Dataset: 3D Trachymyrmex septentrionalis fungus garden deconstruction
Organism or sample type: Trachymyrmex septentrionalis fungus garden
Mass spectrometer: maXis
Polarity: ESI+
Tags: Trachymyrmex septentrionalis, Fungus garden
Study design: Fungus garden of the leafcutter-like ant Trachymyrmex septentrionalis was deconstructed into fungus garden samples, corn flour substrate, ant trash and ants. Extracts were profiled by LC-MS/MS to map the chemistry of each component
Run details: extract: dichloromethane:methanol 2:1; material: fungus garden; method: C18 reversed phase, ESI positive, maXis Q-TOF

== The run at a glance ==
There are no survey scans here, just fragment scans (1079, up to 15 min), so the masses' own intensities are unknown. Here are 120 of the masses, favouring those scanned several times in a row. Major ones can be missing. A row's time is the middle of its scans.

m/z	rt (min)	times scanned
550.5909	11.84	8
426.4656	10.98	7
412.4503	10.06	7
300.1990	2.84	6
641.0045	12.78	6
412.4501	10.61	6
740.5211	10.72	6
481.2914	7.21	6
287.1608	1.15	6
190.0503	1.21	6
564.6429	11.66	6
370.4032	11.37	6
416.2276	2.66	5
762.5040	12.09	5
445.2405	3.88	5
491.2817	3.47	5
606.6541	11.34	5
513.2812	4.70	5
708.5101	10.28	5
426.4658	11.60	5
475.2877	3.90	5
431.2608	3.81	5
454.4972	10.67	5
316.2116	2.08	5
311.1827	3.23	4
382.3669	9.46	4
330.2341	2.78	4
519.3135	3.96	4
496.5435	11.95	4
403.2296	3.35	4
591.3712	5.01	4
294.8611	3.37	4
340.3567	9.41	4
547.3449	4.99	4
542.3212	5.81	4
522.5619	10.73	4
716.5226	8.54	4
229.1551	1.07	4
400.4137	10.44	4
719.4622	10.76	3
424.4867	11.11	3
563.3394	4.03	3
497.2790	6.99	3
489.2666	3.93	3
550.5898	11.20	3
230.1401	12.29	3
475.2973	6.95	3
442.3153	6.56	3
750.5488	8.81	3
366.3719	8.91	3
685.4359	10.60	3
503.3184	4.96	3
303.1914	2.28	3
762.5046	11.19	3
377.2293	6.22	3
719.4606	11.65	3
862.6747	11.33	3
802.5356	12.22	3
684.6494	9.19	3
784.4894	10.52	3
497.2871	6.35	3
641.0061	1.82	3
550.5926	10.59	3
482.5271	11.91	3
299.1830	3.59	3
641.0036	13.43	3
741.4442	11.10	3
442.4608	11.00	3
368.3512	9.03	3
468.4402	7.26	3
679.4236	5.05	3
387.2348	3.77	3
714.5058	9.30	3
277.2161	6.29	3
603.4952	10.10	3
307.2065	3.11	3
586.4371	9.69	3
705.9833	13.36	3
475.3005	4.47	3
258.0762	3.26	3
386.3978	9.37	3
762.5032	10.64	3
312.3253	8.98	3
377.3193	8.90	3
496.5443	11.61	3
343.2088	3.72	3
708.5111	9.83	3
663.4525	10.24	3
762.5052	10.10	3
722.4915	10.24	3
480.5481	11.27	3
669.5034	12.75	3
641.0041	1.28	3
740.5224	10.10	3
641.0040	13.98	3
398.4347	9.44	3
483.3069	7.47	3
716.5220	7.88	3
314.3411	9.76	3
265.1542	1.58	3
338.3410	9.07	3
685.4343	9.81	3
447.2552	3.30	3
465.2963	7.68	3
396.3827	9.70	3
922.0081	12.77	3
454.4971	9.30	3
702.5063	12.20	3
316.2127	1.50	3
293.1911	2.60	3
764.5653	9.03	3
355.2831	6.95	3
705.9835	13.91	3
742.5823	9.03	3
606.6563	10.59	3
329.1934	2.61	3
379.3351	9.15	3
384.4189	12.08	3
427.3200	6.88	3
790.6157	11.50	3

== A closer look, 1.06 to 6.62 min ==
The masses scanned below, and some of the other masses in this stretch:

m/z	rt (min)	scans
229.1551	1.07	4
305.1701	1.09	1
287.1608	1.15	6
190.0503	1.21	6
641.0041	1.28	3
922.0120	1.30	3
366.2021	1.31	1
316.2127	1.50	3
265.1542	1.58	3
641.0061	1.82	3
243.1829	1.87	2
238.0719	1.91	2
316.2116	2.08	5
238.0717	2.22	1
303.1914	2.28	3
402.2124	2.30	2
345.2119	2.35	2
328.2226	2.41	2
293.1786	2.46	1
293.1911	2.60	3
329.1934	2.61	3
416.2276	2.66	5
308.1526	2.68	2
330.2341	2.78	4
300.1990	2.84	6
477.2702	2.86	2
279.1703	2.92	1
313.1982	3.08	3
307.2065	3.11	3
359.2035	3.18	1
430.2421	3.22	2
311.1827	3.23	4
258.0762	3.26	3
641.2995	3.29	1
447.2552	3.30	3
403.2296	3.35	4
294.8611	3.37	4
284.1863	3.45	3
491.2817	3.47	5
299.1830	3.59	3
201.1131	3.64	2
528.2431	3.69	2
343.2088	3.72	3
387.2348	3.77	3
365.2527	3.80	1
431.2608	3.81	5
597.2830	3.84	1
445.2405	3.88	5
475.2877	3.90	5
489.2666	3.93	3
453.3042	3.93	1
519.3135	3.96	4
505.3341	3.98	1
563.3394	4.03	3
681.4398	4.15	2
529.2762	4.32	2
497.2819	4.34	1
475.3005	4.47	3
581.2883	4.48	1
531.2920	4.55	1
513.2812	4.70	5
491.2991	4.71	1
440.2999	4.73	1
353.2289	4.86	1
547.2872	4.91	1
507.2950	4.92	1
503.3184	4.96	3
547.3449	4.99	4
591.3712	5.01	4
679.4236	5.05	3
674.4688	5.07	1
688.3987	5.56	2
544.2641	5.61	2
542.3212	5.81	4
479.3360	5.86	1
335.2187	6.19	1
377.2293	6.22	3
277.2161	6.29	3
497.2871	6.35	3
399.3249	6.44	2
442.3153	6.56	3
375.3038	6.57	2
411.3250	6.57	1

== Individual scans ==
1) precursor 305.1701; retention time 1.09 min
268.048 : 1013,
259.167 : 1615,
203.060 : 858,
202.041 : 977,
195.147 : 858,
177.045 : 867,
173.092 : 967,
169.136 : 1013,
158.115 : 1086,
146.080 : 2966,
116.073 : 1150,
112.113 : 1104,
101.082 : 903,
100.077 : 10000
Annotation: Precursor loses CH2O2 to 259.167. By mass alone: 112.113 C7H14N+. Formula: undetermined. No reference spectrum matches.

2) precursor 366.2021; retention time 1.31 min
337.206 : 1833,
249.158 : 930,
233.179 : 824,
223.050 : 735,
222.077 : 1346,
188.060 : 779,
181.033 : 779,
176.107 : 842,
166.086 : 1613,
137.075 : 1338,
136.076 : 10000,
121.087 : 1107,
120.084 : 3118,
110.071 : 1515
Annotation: C18H28N3O5+; most likely C18H27N3O5 as [M+H]+. No structure assigned. Estimated probability 0.80.
Assigned peaks:
136.076 C8H10NO+
166.086 C9H12NO2+
176.107 C11H14NO+ loss of C7H14N2O4
222.077 C11H12NO4+ loss of C7H16N2O

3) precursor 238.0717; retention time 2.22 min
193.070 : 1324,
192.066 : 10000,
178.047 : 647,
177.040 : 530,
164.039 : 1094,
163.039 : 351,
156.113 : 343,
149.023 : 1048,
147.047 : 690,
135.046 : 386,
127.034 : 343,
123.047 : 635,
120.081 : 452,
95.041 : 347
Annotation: C11H12NO5+; most likely C11H11NO5 as [M+H]+. No structure assigned. A better scan would help confirm this. Estimated probability 0.89.
Assigned peaks:
120.081 C8H10N+ loss of C3H2O5
149.023 C8H5O3+ loss of C3H7NO2
192.066 C10H10NO3+ loss of CH2O2

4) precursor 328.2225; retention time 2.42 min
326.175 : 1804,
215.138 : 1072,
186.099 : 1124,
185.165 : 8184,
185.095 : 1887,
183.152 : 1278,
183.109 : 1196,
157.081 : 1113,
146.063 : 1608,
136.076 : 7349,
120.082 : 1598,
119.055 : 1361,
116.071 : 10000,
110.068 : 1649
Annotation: C16H30N3O4+; most likely C16H29N3O4 as [M+H]+. No structure assigned. Estimated probability 0.77.
Possible structures for C16H29N3O4 [M+H]+ (probability):
Ile-Val-Pro, CCC(C)C(N)C(=O)NC(C(=O)N1CCCC1C(=O)O)C(C)C 0.14
Leu-Val-Pro, CC(C)CC(N)C(=O)NC(C(=O)N1CCCC1C(=O)O)C(C)C 0.13
Val-Leu-Pro, CC(C)CC(NC(=O)C(N)C(C)C)C(=O)N1CCCC1C(=O)O 0.09
Val-Ile-Pro, CCC(C)C(NC(=O)C(N)C(C)C)C(=O)N1CCCC1C(=O)O 0.07
other 0.57
Assigned peaks:
116.071 C5H10NO2+
120.082 C8H10N+
136.076 C8H10NO+ loss of C8H20N2O3
185.165 C10H21N2O+ loss of C6H9NO3

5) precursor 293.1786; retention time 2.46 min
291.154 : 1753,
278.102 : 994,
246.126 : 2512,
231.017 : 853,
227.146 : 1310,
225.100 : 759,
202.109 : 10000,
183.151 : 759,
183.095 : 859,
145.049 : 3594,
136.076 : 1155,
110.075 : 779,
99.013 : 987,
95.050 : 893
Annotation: Formula: undetermined. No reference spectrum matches.

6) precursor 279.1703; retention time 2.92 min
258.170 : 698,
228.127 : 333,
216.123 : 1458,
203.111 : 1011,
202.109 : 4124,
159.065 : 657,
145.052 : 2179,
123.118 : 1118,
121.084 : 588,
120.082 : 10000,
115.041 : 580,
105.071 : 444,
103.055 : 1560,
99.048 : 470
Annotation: [M+H]+ of C15H22N2O3; a weak lead is H-Leu-Phe-OH, CC(C)CC(N)C(=O)NC(Cc1ccccc1)C(=O)O or something close to it. Estimated probability 0.64.
Assigned peaks:
103.055 C8H7+ loss of C7H16N2O3
105.071 C8H9+ loss of C7H14N2O3
120.082 C8H10N+ loss of C7H13NO3
123.118 C9H15+ loss of C6H8N2O3
145.052 C9H7NO+•

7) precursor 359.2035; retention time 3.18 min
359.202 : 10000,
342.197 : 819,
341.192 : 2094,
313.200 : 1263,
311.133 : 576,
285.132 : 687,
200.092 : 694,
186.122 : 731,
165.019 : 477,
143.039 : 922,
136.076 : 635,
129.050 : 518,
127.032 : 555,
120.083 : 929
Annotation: Precursor loses CH2O2 to 313.200. Formula: undetermined. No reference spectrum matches.

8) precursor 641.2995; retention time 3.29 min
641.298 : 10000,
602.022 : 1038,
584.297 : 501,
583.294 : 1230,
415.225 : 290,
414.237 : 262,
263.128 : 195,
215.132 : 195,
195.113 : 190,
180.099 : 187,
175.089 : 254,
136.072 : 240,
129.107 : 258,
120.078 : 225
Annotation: Formula: undetermined. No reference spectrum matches.

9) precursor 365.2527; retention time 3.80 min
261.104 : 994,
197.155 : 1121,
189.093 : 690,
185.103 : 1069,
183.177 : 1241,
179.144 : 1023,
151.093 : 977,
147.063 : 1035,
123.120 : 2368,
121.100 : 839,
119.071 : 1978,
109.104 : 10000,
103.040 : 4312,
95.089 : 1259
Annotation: Ion formula probably C18H37O7+. Some main peaks are unassigned, so the spectrum may be mixed.

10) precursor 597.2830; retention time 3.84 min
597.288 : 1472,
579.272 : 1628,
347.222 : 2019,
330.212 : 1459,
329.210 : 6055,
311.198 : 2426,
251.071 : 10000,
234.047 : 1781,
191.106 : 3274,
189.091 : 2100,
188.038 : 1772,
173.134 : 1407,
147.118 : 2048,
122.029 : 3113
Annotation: By mass alone: 147.118 C11H15+. Formula: undetermined. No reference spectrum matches.

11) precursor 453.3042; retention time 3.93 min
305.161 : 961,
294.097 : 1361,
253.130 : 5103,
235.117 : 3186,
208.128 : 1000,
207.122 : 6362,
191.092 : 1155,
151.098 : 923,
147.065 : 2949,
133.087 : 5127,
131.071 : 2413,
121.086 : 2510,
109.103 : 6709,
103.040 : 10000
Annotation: By mass alone: 133.087 C6H13O3+, 131.071 C6H11O3+, 121.086 C5H13O3+, 103.040 C4H7O3+. Formula: undetermined. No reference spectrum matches.

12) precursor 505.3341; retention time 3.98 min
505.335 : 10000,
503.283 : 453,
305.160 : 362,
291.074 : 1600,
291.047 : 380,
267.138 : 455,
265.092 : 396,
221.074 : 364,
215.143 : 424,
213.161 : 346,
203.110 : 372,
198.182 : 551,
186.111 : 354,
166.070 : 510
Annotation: Formula: undetermined. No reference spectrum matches.

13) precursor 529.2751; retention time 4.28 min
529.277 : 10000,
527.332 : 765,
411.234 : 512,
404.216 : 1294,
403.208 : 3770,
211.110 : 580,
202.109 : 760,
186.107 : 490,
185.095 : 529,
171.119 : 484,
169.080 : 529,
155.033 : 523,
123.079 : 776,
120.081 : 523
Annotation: By mass alone: 120.081 C8H10N+. Formula: undetermined. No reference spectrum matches.

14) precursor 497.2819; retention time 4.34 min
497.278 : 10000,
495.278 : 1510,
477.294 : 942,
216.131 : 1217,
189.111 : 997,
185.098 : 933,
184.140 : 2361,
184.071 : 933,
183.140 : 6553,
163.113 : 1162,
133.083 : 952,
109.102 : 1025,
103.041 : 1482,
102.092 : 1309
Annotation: By mass alone: 163.113 C11H15O+, 109.102 C8H13+, 102.092 C5H12NO+. Formula: undetermined. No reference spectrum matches.

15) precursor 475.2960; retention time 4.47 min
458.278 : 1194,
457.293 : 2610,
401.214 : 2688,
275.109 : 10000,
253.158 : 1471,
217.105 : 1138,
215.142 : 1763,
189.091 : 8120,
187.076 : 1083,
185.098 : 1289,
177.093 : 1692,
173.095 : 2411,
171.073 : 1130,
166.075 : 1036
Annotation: Formula: undetermined. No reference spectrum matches.

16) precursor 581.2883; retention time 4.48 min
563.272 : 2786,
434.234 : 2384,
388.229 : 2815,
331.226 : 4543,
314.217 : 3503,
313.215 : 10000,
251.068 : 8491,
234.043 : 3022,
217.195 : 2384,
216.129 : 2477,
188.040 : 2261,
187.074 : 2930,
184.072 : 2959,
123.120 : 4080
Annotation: Formula: undetermined. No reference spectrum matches.

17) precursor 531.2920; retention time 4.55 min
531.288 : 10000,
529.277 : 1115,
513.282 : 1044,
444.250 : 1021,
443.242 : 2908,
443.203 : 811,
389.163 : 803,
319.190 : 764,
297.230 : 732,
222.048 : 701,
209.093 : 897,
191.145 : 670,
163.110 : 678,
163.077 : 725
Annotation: Precursor loses H2O to 513.282. Formula: undetermined. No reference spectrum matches.

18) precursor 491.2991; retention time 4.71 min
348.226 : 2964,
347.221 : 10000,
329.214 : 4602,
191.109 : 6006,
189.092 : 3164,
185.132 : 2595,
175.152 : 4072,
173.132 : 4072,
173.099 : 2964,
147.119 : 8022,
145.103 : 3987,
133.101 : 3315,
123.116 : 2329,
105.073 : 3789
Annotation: Ion formula probably C28H43O7+. Another ion of the same compound would help confirm this.

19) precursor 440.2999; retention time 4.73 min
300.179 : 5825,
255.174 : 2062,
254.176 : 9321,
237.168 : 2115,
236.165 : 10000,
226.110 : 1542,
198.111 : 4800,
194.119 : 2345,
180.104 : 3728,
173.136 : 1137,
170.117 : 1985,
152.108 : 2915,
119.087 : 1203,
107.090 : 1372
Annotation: Ion formula probably C24H42NO6+. A better scan would help confirm this. Estimated probability 0.85.
Assigned peaks:
119.087 C9H11+
152.108 C9H14NO+
170.117 C9H16NO2+
194.119 C11H16NO2+
236.165 C14H22NO2+
254.176 C14H24NO3+ loss of C10H18O3

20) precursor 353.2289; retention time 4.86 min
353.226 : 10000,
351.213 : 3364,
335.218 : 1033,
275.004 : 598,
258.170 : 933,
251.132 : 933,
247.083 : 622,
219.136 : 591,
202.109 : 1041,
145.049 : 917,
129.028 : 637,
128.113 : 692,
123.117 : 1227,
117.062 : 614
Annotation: By mass alone: 123.117 C9H15+. Candidate ion formulas, none certain: C15H33N2O7+ 0.16. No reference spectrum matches.

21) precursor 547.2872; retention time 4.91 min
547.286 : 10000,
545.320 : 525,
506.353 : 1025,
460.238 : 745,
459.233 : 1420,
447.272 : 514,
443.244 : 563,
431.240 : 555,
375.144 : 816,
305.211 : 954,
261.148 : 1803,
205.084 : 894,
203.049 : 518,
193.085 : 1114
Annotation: Ion formula probably C28H44NaO9+. Estimated probability 0.54.
Assigned peaks:
193.085 C9H14NaO3+
205.084 C10H14NaO3+
375.144 C18H24NaO7+ loss of C10H20O2
431.240 C23H36NaO6+ loss of C5H8O3
447.272 C24H40NaO6+ loss of C4H4O3
547.286 C28H44NaO9+ precursor

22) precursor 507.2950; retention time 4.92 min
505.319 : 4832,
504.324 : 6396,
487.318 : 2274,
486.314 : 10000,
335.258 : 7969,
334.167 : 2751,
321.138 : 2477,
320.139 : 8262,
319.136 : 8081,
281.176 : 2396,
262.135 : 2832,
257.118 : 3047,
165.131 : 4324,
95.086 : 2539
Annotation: By mass alone: 95.086 C7H11+. Formula: undetermined. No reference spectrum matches.

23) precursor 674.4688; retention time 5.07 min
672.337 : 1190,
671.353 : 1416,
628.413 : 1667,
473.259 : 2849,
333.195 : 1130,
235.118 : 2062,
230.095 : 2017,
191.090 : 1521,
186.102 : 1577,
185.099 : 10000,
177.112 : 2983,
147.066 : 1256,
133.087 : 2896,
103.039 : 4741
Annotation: By mass alone: 133.087 C6H13O3+, 103.039 C4H7O3+. Formula: undetermined. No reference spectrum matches.

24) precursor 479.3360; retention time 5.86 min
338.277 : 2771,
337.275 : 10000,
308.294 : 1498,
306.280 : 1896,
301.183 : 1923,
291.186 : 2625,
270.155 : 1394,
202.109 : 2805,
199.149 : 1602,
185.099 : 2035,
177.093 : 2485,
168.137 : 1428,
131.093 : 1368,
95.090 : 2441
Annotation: Formula: undetermined. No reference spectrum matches.

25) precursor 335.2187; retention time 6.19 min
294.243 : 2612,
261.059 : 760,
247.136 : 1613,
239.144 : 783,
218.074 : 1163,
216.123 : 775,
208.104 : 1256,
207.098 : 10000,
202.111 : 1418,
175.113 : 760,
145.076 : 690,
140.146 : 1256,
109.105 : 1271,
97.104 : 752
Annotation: Ion formula probably C18H32NaO4+. Some main peaks are unassigned, so the spectrum may be mixed.

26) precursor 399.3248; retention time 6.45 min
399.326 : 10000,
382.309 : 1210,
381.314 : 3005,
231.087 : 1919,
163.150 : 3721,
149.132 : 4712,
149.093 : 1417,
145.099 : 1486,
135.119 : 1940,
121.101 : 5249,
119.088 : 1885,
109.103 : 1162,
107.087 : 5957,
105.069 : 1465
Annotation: Ion formula C27H43O2+; adduct and structure open.

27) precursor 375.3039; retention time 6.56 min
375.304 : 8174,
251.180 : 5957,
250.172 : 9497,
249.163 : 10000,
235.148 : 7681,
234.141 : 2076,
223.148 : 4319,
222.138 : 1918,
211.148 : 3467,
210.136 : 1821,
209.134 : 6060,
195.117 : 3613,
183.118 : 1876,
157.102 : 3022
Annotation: Ion formula probably C28H39+. Another ion of the same compound would help confirm this. Estimated probability 0.82.
Assigned peaks:
157.102 C12H13+
183.118 C14H15+ loss of C14H24
195.117 C15H15+ loss of C13H24
209.134 C16H17+ loss of C12H22
211.148 C16H19+ loss of C12H20
223.148 C17H19+ loss of C11H20
234.141 C18H18+•
235.148 C18H19+ loss of C10H20
249.163 C19H21+ loss of C9H18
250.172 C19H22+•
251.180 C19H23+ loss of C9H16
375.304 C28H39+ precursor

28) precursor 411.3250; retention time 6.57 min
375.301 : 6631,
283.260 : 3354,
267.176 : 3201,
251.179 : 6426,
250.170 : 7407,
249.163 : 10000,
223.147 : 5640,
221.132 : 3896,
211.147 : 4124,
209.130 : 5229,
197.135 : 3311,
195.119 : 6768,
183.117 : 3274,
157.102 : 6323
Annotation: Ion formula probably C28H43O2+. A better scan would help confirm this.

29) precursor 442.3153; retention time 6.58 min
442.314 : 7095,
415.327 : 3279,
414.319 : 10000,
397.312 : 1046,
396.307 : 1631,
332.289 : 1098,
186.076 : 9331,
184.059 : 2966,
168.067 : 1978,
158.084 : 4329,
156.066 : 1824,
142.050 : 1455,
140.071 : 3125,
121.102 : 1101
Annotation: By mass alone: 142.050 C6H8NO3+, 121.102 C9H13+. Formula: undetermined. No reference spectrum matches.

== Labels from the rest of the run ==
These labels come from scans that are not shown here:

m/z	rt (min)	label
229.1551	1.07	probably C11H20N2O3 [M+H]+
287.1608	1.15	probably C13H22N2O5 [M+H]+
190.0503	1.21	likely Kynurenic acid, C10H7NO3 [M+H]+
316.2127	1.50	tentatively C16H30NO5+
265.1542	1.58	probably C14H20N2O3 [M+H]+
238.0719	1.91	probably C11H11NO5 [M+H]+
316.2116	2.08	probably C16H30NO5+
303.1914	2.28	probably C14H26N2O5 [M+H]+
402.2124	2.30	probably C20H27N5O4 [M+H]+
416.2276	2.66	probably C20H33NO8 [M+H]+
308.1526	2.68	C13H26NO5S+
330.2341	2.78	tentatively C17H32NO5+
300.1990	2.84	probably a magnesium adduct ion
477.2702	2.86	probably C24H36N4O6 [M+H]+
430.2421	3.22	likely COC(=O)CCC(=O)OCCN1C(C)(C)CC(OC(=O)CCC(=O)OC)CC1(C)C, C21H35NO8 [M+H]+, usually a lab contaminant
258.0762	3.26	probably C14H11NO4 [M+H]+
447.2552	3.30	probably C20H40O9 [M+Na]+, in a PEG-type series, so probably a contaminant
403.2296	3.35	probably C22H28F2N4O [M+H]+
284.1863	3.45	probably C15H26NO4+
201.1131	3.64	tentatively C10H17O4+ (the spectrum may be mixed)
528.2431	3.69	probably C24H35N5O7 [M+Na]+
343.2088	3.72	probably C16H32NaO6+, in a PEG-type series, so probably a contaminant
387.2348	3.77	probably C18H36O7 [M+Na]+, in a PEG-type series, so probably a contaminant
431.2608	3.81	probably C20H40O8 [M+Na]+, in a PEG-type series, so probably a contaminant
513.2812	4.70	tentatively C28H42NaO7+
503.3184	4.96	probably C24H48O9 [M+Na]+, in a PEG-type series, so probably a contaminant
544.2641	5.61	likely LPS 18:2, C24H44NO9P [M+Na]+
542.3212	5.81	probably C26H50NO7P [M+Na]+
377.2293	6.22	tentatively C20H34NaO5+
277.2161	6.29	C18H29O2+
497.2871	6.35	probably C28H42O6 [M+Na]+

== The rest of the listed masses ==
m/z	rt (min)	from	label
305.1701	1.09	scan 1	unlabelled
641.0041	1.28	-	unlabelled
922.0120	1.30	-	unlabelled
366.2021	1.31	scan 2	probably C18H27N3O5 [M+H]+
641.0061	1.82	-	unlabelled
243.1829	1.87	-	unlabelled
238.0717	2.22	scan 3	probably C11H11NO5 [M+H]+
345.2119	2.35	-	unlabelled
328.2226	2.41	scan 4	probably C16H29N3O4 [M+H]+
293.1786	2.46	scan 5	unlabelled
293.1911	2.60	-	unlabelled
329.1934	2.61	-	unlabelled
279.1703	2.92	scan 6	tentatively H-Leu-Phe-OH or an isomer, C15H22N2O3 [M+H]+
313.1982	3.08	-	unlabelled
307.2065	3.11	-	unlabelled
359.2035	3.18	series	likely an ethoxylated polymer, in a series 44.026 Da apart in neutral mass
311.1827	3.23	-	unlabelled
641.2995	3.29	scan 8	unlabelled
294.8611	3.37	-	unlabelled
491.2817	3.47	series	likely an ethoxylated polymer, in a series 44.026 Da apart in neutral mass
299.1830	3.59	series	likely an ethoxylated polymer, in a series 44.026 Da apart in neutral mass
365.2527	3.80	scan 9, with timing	probably [M+H]+ of the molecule that gives 387.2348 (C18H36O7), in a PEG-type series, so probably a contaminant
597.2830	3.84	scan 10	unlabelled
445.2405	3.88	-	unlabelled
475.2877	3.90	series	likely an ethoxylated polymer, in a series 44.026 Da apart in neutral mass
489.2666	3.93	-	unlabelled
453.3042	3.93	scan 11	unlabelled
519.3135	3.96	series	likely an ethoxylated polymer, in a series 44.026 Da apart in neutral mass
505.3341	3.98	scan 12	unlabelled
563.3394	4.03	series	likely an ethoxylated polymer, in a series 44.026 Da apart in neutral mass
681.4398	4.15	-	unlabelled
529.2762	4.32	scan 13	unlabelled
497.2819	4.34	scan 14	unlabelled
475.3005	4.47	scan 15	unlabelled
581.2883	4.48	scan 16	unlabelled
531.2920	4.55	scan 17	unlabelled
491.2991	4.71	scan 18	tentatively C28H43O7+
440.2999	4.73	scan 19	tentatively C24H42NO6+
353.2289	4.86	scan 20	unlabelled
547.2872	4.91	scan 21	tentatively C28H44NaO9+
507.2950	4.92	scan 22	unlabelled
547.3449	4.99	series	likely an ethoxylated polymer, in a series 44.026 Da apart in neutral mass
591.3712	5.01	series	likely an ethoxylated polymer, in a series 44.026 Da apart in neutral mass
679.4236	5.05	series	likely an ethoxylated polymer, in a series 44.026 Da apart in neutral mass
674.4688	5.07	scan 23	unlabelled
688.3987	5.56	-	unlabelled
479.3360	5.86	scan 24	unlabelled
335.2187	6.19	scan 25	tentatively C18H32NaO4+ (the spectrum may be mixed)
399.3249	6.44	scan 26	probably C27H43O2+
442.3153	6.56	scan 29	unlabelled
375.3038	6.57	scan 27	tentatively C28H39+
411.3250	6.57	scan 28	tentatively C28H43O2+

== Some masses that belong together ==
- At 3.77 min, 2 masses probably come from one molecule, C18H36O7, in a PEG-type series, so probably a contaminant: 387.2348 [M+Na]+ and 365.2527 [M+H]+.